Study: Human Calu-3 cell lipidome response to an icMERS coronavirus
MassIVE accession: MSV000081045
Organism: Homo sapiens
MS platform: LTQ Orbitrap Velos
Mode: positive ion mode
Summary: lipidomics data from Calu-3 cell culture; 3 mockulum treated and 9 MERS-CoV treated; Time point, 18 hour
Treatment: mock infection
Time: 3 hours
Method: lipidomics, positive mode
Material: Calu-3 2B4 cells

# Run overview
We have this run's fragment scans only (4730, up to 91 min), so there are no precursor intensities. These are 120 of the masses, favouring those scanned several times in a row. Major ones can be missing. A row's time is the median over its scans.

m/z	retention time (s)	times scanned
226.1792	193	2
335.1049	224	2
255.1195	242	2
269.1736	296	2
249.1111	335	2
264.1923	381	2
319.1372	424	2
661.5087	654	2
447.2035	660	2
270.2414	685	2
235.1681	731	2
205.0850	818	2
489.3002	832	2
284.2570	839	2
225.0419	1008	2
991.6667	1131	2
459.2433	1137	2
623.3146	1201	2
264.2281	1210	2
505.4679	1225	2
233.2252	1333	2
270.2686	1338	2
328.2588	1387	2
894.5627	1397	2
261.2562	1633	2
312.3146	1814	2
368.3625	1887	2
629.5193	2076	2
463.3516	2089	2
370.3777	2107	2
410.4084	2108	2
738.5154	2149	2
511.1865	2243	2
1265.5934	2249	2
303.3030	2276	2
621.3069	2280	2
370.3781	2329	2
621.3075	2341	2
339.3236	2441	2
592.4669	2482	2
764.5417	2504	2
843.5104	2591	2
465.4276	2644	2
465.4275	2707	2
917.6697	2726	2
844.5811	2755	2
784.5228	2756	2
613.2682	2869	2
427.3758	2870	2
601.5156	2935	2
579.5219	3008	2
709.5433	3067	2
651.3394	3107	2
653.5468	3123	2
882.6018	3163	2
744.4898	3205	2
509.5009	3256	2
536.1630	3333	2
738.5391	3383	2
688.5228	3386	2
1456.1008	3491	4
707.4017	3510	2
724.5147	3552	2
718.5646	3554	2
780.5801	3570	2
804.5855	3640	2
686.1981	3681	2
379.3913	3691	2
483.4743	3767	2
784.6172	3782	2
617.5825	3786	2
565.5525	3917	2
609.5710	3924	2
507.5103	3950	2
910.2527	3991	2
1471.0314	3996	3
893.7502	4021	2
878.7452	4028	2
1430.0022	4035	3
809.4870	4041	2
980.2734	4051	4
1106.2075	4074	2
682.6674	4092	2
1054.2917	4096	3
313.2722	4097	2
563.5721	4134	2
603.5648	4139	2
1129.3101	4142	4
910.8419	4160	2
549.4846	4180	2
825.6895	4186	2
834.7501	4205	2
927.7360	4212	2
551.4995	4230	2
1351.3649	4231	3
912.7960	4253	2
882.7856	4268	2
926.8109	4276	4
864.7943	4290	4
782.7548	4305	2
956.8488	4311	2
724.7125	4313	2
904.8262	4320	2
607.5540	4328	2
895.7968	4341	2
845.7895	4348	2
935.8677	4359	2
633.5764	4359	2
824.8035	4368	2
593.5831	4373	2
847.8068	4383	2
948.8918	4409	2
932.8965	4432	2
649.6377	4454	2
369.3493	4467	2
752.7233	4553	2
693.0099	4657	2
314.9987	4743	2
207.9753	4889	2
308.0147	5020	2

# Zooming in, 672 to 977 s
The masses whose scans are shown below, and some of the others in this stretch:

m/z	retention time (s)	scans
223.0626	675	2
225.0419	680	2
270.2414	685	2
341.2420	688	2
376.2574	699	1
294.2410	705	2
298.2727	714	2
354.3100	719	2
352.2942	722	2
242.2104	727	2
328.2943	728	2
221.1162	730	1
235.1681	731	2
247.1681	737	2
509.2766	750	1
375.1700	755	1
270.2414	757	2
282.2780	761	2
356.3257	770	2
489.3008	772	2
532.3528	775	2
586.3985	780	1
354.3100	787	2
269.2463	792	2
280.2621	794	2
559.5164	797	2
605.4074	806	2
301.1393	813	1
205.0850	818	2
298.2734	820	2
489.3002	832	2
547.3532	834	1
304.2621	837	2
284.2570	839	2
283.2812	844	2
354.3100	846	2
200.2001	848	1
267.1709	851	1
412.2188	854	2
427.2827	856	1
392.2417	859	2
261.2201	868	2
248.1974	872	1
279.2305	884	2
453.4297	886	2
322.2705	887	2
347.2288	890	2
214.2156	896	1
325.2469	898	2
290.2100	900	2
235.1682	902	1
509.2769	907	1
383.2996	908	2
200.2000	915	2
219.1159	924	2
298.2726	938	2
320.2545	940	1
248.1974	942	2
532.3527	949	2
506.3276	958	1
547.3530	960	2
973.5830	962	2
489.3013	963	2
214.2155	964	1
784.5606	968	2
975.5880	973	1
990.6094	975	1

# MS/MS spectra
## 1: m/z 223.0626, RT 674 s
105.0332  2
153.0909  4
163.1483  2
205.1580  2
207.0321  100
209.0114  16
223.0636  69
Likely siloxane background ion. Confidence 0.95.

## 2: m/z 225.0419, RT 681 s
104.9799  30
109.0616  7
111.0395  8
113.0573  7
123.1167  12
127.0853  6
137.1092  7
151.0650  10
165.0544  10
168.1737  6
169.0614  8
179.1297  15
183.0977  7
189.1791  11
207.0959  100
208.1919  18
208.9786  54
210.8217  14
No confident match or formula.

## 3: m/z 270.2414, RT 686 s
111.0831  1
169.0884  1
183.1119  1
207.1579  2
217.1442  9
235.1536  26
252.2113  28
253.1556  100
The ion is C16H32NO2+. A better scan would help confirm this. Some main peaks are unassigned, so the spectrum may be mixed.

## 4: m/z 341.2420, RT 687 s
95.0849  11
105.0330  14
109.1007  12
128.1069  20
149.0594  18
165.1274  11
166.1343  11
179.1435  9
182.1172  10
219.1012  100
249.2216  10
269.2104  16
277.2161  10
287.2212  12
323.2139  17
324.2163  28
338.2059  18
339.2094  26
Ranked ion formulas (unconfirmed): C18H33N2O4+ 0.79. Top candidate: [M+H]+ of C18H32N2O4. Assuming C18H33N2O4+: fragment formulas: 324.2163 C18H30NO4+, 287.2212 C16H31O4+, 269.2104 C16H29O3+, 249.2216 C17H29O+, 182.1172 C10H16NO2+, 179.1435 C12H19O+, 165.1274 C11H17O+, 149.0594 C9H9O2+, 128.1069 C7H14NO+, 109.1007 C8H13+, 105.0330 C7H5O+, 95.0849 C7H11+. Mass differences fit NH3 to 324.2163.

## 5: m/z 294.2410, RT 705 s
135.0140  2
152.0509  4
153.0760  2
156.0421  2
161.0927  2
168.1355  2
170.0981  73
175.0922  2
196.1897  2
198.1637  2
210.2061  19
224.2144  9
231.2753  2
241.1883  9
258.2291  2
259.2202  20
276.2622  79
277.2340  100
Tentative composition C18H32NO2+. A better scan would help confirm this. Some main peaks are unassigned, so the spectrum may be mixed.

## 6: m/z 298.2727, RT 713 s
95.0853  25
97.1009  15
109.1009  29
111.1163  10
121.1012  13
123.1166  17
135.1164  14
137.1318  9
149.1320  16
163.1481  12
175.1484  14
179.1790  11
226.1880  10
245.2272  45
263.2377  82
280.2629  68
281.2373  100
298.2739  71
The ion is C18H36NO2+. Confidence 0.97.
Fragment ions:
- 95.0853 C7H11+
- 97.1009 C7H13+
- 109.1009 C8H13+
- 111.1163 C8H15+
- 121.1012 C9H13+
- 123.1166 C9H15+
- 135.1164 C10H15+
- 137.1318 C10H17+
- 149.1320 C11H17+
- 163.1481 C12H19+
- 179.1790 C13H23+
- 263.2377 C18H31O+ (H2O + NH3 lost)
- 280.2629 C18H34NO+ (H2O lost)
- 298.2739 C18H36NO2+ (precursor)

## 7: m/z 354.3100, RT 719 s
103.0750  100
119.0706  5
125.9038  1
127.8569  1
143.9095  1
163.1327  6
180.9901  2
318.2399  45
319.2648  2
Likely siloxane background ion. A better scan would help confirm this. Confidence 0.93.

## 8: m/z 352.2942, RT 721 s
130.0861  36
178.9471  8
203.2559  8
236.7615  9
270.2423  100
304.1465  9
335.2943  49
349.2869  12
Tentative composition C20H38N3O2+. A better scan would help confirm this. Confidence 0.74.
Fragment ions:
- 130.0861 C6H12NO2+
- 270.2423 C16H32NO2+ (C4H6N2 lost)

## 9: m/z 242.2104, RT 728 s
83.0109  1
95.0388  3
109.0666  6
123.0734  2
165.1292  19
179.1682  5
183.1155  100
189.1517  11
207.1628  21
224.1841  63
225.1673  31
The ion is C14H28NO2+. A better scan would help confirm this. Some main peaks are unassigned, so the spectrum may be mixed.

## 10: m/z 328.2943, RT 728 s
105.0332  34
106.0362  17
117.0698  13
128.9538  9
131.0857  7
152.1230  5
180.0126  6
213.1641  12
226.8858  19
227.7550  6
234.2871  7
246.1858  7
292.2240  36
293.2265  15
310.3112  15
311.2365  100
Fragments with one fitting formula: 117.0698 C9H9+.

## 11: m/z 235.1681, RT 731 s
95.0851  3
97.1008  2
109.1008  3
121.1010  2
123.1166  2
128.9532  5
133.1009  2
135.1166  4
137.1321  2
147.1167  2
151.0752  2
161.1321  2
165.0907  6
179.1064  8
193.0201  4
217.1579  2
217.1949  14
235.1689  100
C15H23O2+; most likely C15H22O2 as [M+H]+. No structure assigned. Confidence 0.92.
Fragment ions:
- 95.0851 C7H11+
- 97.1008 C7H13+
- 109.1008 C8H13+
- 121.1010 C9H13+
- 123.1166 C9H15+
- 133.1009 C10H13+
- 135.1166 C10H15+
- 137.1321 C10H17+ (C5H6O2 lost)
- 147.1167 C11H15+ (C4H8O2 lost)
- 151.0752 C9H11O2+ (C6H12 lost)
- 161.1321 C12H17+ (C3H6O2 lost)
- 165.0907 C10H13O2+ (C5H10 lost)
- 179.1064 C11H15O2+ (C4H8 lost)
- 217.1579 C15H21O+ (H2O lost)
- 235.1689 C15H23O2+ (precursor)

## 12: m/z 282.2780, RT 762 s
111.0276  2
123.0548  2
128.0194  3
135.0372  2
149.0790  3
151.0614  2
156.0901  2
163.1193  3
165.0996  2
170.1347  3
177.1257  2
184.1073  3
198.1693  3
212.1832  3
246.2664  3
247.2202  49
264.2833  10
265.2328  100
The ion is C18H36NO+. A better scan would help confirm this. Some main peaks are unassigned, so the spectrum may be mixed.

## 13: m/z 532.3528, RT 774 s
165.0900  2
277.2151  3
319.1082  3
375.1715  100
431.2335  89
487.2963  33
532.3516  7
Ranked ion formulas (unconfirmed): C31H51NO4P+ 0.52. Top candidate: [M+H]+ of C31H50NO4P. Assuming C31H51NO4P+: fragment formulas: 487.2963 C29H44O4P+, 431.2335 C25H36O4P+, 375.1715 C21H28O4P+. Mass differences fit C2H7N to 487.2963.

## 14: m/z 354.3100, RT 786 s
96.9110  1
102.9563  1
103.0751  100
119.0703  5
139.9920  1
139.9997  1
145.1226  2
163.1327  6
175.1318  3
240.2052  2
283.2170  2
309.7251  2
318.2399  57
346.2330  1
Fragments with one fitting formula: 119.0703 C5H11O3+, 103.0751 C5H11O2+.

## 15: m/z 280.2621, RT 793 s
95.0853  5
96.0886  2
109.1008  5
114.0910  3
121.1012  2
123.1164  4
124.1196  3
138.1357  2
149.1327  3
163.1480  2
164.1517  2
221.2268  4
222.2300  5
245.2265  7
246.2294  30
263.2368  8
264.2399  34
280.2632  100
Tentative composition C18H34NO+.

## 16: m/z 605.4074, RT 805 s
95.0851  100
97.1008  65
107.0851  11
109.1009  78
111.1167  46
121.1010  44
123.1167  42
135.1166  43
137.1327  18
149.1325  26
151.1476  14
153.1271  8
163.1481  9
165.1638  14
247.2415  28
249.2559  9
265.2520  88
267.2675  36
Ranked ion formulas (unconfirmed): C41H53N2O2+ 0.11. Fragments with one fitting formula: 165.1638 C12H21+, 163.1481 C12H19+, 153.1271 C10H17O+, 151.1476 C11H19+, 149.1325 C11H17+, 137.1327 C10H17+, 135.1166 C10H15+, 123.1167 C9H15+, 121.1010 C9H13+, 111.1167 C8H15+, 109.1009 C8H13+, 107.0851 C8H11+, 97.1008 C7H13+, 95.0851 C7H11+.

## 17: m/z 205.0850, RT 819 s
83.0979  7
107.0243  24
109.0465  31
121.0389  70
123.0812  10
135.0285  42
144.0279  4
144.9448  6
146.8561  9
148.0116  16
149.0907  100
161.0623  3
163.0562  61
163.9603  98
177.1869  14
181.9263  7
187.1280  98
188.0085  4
The ion is C12H13O3+. A better scan would help confirm this. Some main peaks are unassigned, so the spectrum may be mixed.

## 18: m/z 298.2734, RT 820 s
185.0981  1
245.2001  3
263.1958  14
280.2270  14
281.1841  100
Tentative composition C18H36NO2+. A better scan would help confirm this. Some main peaks are unassigned, so the spectrum may be mixed.

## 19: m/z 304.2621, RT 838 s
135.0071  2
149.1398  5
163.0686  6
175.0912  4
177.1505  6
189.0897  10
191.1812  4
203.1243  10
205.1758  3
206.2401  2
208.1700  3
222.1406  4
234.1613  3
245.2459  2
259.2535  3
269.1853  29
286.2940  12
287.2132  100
Tentative composition C20H34NO+. Some main peaks are unassigned, so the spectrum may be mixed.

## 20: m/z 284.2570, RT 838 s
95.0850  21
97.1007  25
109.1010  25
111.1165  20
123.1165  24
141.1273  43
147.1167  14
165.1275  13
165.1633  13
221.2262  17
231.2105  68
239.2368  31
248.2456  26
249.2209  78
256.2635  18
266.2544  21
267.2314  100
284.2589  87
The ion is C17H34NO2+. Confidence 1.00.
Fragment ions:
- 95.0850 C7H11+
- 97.1007 C7H13+
- 109.1010 C8H13+
- 111.1165 C8H15+
- 123.1165 C9H15+
- 141.1273 C9H17O+
- 147.1167 C11H15+
- 165.1633 C12H21+
- 221.2262 C16H29+ (CH5NO2 lost)
- 231.2105 C17H27+ (2 H2O + NH3 lost)
- 239.2368 C16H31O+ (CH3NO lost)
- 249.2209 C17H29O+ (H2O + NH3 lost)
- 256.2635 C16H34NO+ (CO lost)
- 267.2314 C17H31O2+ (NH3 lost)
- 284.2589 C17H34NO2+ (precursor)

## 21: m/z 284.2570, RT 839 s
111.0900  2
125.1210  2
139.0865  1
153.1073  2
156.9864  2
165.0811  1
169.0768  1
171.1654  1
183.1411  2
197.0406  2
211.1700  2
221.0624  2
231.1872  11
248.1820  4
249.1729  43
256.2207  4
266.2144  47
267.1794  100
Tentative composition C17H34NO2+. Some main peaks are unassigned, so the spectrum may be mixed.

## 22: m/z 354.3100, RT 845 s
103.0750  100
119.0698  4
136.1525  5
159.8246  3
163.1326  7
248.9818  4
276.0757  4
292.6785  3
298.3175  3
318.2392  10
Likely siloxane background ion. A better scan would help confirm this. Confidence 0.93.

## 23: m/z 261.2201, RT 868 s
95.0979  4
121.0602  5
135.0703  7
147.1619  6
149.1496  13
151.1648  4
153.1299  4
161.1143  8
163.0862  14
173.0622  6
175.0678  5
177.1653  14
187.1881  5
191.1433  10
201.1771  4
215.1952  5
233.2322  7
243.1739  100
The ion is C18H29O+. A better scan would help confirm this. Some main peaks are unassigned, so the spectrum may be mixed.

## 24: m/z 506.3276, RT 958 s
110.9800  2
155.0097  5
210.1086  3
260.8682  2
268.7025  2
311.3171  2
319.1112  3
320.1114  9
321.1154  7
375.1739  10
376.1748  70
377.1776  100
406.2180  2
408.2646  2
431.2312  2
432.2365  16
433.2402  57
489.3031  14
Tentative composition C29H47NO4P+. The selected precursor is its M+2 isotope peak.

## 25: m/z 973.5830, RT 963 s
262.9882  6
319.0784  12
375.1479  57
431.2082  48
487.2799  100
Tentative composition C58H87O8P2+. A better scan would help confirm this.

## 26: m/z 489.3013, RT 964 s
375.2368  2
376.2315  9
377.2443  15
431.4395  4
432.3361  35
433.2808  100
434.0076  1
Tentative composition C29H44O4P+. The selected precursor is its M+2 isotope peak.

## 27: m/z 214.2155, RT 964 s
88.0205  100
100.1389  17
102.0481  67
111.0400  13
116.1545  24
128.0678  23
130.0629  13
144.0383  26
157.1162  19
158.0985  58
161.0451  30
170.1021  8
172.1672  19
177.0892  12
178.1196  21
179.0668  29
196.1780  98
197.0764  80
Tentative composition C13H28NO+. Some main peaks are unassigned, so the spectrum may be mixed.

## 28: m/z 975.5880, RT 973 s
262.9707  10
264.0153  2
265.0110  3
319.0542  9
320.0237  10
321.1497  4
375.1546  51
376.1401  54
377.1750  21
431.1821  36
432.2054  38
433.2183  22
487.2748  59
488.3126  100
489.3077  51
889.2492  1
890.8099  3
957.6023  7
Tentative composition C58H87O8P2+. The selected precursor is its M+2 isotope peak. Confidence 0.57.

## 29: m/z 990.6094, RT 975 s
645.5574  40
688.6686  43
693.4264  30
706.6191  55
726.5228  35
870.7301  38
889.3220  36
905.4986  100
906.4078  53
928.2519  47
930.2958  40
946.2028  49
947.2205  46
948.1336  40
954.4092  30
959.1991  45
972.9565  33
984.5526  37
Tentative composition C58H90NO8P2+. This ion alone may not settle the call. Some main peaks are unassigned, so the spectrum may be mixed.

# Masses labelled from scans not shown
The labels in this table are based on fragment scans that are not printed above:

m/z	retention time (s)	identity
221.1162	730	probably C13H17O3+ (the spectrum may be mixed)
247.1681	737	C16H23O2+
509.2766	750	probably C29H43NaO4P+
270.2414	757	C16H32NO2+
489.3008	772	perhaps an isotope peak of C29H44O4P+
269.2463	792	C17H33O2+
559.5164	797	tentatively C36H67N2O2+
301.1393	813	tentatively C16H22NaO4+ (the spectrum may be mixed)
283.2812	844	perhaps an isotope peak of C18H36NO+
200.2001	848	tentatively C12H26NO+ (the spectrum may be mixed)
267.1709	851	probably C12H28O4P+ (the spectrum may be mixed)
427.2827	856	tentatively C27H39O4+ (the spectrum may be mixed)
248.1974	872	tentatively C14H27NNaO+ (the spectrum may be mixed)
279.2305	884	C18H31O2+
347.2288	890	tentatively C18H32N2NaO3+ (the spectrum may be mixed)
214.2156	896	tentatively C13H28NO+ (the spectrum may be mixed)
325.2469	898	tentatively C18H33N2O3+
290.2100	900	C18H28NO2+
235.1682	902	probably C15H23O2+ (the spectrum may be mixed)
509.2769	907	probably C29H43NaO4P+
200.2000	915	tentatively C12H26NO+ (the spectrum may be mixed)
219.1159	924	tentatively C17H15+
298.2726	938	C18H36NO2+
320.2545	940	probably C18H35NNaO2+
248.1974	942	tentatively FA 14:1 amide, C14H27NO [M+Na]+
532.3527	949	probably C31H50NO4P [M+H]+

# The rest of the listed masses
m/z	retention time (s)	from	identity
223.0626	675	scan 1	probably a siloxane background ion
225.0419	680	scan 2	not assigned
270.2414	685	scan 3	probably C16H32NO2+ (the spectrum may be mixed)
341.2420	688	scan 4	not assigned
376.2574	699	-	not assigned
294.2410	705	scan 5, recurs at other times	tentatively C18H32NO2+ (the spectrum may be mixed) (perhaps background, or a peak's tail)
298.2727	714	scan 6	C18H36NO2+
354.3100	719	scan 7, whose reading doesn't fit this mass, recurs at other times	not assigned (perhaps background, or a peak's tail)
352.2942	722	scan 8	tentatively C20H38N3O2+
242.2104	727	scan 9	probably C14H28NO2+ (the spectrum may be mixed)
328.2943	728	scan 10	not assigned
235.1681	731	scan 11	probably C15H22O2 [M+H]+
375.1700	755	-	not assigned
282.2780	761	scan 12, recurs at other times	probably C18H36NO+ (the spectrum may be mixed) (perhaps background, or a peak's tail)
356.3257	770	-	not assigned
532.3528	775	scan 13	not assigned
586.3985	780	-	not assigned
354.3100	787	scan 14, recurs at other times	not assigned (perhaps background, or a peak's tail)
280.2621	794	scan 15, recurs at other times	tentatively C18H34NO+ (perhaps background, or a peak's tail)
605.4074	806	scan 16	not assigned
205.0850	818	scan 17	probably C12H13O3+ (the spectrum may be mixed)
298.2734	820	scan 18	tentatively C18H36NO2+ (the spectrum may be mixed)
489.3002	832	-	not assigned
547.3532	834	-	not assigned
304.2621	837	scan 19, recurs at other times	tentatively C20H34NO+ (the spectrum may be mixed) (perhaps background, or a peak's tail)
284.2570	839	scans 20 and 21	C17H34NO2+
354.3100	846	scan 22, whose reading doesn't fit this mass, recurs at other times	not assigned (perhaps background, or a peak's tail)
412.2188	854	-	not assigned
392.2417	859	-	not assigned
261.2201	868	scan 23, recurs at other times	probably C18H29O+ (the spectrum may be mixed) (perhaps background, or a peak's tail)
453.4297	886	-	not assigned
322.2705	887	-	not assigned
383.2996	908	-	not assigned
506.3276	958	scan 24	perhaps an isotope peak of C29H47NO4P+
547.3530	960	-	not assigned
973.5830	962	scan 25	tentatively C58H87O8P2+
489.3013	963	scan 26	perhaps an isotope peak of C29H44O4P+
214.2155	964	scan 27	tentatively C13H28NO+ (the spectrum may be mixed)
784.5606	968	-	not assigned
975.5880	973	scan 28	perhaps an isotope peak of C58H87O8P2+
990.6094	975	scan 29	tentatively C58H90NO8P2+ (the spectrum may be mixed)